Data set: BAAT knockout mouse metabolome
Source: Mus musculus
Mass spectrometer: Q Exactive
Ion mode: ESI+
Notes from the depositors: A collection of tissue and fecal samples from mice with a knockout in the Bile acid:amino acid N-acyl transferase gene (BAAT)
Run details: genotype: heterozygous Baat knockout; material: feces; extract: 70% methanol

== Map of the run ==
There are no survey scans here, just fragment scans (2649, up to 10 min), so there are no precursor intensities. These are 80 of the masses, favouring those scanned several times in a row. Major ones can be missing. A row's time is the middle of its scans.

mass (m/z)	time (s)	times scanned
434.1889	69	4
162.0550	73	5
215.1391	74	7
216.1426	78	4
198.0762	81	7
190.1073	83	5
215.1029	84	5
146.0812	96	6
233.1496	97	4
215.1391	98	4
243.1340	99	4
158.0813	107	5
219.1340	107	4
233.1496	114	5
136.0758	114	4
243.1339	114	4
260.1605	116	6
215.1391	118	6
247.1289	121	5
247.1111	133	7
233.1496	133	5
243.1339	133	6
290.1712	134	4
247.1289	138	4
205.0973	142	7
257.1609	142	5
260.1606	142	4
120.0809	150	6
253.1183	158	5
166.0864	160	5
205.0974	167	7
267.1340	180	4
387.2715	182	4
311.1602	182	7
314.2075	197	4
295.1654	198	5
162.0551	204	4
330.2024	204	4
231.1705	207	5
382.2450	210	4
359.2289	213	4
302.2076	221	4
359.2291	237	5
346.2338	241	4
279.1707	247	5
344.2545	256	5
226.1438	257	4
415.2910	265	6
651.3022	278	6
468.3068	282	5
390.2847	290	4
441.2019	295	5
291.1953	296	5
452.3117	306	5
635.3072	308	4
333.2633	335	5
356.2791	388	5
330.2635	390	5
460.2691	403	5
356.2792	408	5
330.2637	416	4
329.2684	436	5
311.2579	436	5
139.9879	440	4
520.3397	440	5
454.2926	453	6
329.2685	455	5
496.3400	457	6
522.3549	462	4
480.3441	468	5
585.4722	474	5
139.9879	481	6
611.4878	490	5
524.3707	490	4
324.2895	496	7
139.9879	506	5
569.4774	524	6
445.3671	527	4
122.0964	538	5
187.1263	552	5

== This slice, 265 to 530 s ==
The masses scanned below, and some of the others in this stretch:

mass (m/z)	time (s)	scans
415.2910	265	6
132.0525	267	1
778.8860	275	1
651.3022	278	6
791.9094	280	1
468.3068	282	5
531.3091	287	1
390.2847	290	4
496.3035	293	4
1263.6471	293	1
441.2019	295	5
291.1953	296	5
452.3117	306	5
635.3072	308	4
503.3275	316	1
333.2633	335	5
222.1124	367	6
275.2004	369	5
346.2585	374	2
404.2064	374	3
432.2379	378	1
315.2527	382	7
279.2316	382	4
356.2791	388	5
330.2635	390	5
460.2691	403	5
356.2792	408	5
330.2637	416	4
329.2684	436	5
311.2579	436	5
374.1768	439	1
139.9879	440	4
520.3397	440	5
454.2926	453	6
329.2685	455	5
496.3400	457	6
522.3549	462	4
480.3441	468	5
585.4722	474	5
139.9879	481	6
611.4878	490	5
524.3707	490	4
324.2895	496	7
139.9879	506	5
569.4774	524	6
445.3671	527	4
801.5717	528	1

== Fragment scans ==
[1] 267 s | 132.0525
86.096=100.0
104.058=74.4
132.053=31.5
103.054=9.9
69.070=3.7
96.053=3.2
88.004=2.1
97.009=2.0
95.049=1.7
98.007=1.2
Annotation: Mass differences fit CO to 104.058. No confident formula. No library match.

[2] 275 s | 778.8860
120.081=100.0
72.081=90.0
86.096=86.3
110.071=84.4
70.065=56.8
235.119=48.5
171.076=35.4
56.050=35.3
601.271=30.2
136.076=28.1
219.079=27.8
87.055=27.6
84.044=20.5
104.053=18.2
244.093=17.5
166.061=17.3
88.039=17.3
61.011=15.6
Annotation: Fragments with one fitting formula: 120.081 C8H10N+, 110.071 C5H8N3+, 86.096 C5H12N+, 72.081 C4H10N+, 70.065 C4H8N+. Possible markers: 120.081 (phenylalanine immonium), 110.071 (histidine immonium), 86.096 (leucine or isoleucine immonium). No confident formula. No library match.

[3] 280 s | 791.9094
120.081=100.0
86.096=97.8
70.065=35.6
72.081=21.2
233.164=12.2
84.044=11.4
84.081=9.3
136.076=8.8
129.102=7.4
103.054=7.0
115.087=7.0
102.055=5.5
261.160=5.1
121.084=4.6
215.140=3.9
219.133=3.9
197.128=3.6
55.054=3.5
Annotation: Fragments with one fitting formula: 120.081 C8H10N+, 86.096 C5H12N+, 84.044 C4H6NO+, 72.081 C4H10N+, 70.065 C4H8N+. Possible markers: 120.081 (phenylalanine immonium), 86.096 (leucine or isoleucine immonium), 70.065 (proline immonium). No confident formula. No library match.

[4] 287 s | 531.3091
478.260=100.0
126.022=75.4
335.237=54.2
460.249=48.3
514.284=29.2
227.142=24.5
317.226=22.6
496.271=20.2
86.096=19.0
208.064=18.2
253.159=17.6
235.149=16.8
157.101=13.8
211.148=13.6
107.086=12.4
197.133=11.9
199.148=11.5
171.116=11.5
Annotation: Mass differences fit H2O + NH3 to 496.271. Assigned ions: 514.284 C26H44NO7S+, 478.260 C26H40NO5S+, 126.022 C2H8NO3S+. Likely formula C26H43NO7S ([M+NH4]+, ion C26H47N2O7S+). (p = 0.95) Class: Steroids and steroid derivatives.

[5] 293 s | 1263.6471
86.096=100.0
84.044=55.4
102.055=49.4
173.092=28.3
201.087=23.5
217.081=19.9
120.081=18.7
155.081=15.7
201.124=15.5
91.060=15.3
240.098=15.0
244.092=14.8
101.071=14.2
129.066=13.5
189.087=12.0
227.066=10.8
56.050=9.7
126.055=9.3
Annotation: Fragments with one fitting formula: 173.092 C7H13N2O3+, 120.081 C8H10N+, 102.055 C4H8NO2+, 86.096 C5H12N+, 84.044 C4H6NO+. Possible markers: 120.081 (phenylalanine immonium), 86.096 (leucine or isoleucine immonium), 84.044 (glutamate or glutamine fragment). No confident formula. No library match.

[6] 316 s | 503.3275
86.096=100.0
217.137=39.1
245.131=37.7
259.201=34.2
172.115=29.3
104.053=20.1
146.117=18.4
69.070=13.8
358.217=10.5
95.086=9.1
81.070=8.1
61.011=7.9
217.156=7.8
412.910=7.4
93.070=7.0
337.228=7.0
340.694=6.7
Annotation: Assigned product ions: 259.201 C13H27N2O3+, 245.131 C11H21N2O2S+, 217.137 C10H21N2OS+, 86.096 C5H12N+. Ion formula probably C24H47N4O5S+. (p = 0.54)

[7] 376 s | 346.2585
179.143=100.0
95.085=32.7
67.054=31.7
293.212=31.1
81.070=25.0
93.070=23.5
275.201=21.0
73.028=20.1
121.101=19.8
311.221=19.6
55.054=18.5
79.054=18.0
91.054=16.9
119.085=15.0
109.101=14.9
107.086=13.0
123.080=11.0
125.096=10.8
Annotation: Peaks explained: 179.143 C12H19O+, 95.085 C7H11+. The ion is C18H36NO5+. (p = 0.99)

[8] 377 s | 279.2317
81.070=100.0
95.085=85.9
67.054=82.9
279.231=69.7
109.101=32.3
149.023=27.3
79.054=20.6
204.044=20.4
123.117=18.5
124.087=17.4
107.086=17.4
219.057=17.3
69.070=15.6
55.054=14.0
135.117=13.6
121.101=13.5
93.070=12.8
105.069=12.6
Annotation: Fragments: 109.101 C8H13+, 95.085 C7H11+, 81.070 C6H9+, 67.054 C5H7+. The ion is C18H31O2+. (p = 1.00) Class: Fatty Acyls.

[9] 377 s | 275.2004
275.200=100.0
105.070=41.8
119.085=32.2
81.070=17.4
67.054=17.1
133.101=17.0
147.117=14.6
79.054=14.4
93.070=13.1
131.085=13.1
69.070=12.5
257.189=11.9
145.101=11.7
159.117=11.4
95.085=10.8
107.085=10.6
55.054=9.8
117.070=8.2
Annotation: The ion is C18H27O2+. (p = 1.00) Class: Fatty Acyls.

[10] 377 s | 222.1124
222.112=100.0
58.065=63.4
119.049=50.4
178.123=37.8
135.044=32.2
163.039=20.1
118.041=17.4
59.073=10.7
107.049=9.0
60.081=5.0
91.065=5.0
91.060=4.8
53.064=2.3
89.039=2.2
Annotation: Peaks explained: 119.049 C8H7O+, 58.065 C3H8N+. The ion is C12H16NO3+. (p = 1.00)

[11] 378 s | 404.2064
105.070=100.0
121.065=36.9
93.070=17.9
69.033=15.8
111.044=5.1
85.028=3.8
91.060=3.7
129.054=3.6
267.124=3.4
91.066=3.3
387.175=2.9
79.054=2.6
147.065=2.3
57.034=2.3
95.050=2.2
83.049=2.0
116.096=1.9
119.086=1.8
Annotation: Fragments: 121.065 C8H9O+, 105.070 C8H9+, 93.070 C7H9+. Likely formula C22H26O6 ([M+NH4]+, ion C22H30NO6+). (p = 0.96).
Candidates for C22H26O6 [M+NH4]+, with the chance of each: 0.47 Cc1ccc(C2OC3COC(c4ccc(C)cc4)OC3C(C(O)CO)O2)cc1; 0.09 Cc1ccc(C2OCC(C(O)C(O)C3COC(c4ccc(C)cc4)O3)O2)cc1; 0.04 Cc1ccccc1C1OC2COC(c3ccccc3C)OC2C(C(O)CO)O1; 0.03 Cc1ccc(C2OCC(C3OC(c4ccc(C)cc4)OC3C(O)CO)O2)cc1; 0.37 not listed

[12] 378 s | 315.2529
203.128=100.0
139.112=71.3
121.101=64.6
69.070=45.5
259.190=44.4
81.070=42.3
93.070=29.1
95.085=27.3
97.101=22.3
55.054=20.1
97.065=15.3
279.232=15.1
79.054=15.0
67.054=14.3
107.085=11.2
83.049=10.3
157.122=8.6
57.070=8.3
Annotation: Peaks explained: 203.128 C10H19O4+, 139.112 C9H15O+. Best structure, with high confidence: Dibutyl sebacate, CCCCOC(=O)CCCCCCCCC(=O)OCCCC (C18H34O4, [M+H]+). (p = 0.90). Class: Fatty Acyls.
Candidates for C18H34O4 [M+H]+, with the chance of each: 0.90 Dibutyl sebacate, CCCCOC(=O)CCCCCCCCC(=O)OCCCC; 0.10 not listed

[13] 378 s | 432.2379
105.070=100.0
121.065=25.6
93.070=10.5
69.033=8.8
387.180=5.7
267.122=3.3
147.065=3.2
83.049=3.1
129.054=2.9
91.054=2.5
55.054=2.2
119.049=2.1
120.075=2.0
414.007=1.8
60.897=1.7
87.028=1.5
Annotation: Assigned ions: 121.065 C8H9O+, 105.070 C8H9+. Ion formula probably C24H34NO6+. (p = 0.85)

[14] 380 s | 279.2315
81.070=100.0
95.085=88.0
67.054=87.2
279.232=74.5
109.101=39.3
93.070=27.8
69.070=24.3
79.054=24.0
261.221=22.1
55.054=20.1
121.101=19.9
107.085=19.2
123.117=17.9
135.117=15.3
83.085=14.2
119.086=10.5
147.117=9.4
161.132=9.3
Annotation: Assigned ions: 95.085 C7H11+, 81.070 C6H9+, 67.054 C5H7+. The ion is C18H31O2+. (p = 1.00) Class: Fatty Acyls.

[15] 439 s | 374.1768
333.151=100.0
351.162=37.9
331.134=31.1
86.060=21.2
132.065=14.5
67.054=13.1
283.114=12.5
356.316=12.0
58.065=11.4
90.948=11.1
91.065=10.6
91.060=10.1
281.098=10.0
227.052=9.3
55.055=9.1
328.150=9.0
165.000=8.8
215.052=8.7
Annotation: Likely iron adduct ion: FeC17H35N2OCl+. (p = 0.57)

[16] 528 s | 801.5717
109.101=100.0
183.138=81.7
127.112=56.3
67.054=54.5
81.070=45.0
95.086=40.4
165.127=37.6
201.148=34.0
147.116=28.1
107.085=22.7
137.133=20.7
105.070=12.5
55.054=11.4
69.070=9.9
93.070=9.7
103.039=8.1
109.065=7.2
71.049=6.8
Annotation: Fragments with one fitting formula: 127.112 C8H15O+, 109.101 C8H13+, 95.086 C7H11+, 81.070 C6H9+, 67.054 C5H7+. No confident formula. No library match.

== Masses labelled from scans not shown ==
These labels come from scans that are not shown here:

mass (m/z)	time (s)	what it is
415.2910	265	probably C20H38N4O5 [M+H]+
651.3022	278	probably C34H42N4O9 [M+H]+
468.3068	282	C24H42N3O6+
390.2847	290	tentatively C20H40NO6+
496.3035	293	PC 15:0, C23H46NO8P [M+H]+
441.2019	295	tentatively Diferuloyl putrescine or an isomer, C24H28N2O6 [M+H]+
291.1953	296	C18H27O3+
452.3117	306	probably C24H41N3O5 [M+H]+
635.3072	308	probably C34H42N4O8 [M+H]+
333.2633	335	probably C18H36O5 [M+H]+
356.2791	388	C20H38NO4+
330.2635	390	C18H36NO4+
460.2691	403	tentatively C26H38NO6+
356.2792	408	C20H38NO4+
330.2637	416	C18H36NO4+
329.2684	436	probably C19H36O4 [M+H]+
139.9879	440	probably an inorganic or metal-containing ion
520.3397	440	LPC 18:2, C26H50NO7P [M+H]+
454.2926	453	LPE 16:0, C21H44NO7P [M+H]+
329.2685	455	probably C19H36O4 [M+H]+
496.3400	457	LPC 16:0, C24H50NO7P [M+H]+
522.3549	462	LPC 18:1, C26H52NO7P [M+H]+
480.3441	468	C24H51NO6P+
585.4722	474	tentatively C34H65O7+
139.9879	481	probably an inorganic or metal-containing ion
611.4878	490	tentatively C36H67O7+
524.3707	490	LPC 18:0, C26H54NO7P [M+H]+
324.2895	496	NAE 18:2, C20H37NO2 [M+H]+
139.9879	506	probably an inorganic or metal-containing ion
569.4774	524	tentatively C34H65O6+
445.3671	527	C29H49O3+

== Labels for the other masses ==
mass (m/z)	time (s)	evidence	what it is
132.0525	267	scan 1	no label
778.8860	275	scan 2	no label
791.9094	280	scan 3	no label
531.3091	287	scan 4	probably C26H43NO7S [M+NH4]+
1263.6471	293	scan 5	no label
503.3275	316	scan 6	tentatively C24H47N4O5S+
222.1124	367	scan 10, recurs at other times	C12H16NO3+ (perhaps background, or a peak's tail)
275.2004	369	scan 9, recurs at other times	C18H27O2+ (perhaps background, or a peak's tail)
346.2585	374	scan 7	C18H36NO5+
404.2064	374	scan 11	probably C22H26O6 [M+NH4]+
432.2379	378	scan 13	tentatively C24H34NO6+
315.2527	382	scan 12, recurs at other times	Dibutyl sebacate, C18H34O4 [M+H]+, usually a lab contaminant (perhaps background, or a peak's tail)
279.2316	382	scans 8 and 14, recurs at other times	C18H31O2+ (perhaps background, or a peak's tail)
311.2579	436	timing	probably [M+H-H2O]+ of the molecule that gives 329.2684 (C19H36O4)
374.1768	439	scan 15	probably an iron adduct ion
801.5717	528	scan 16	no label

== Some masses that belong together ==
- At 436 s, 2 masses probably come from one molecule, C19H36O4: 329.2684 [M+H]+ and 311.2579 [M+H-H2O]+.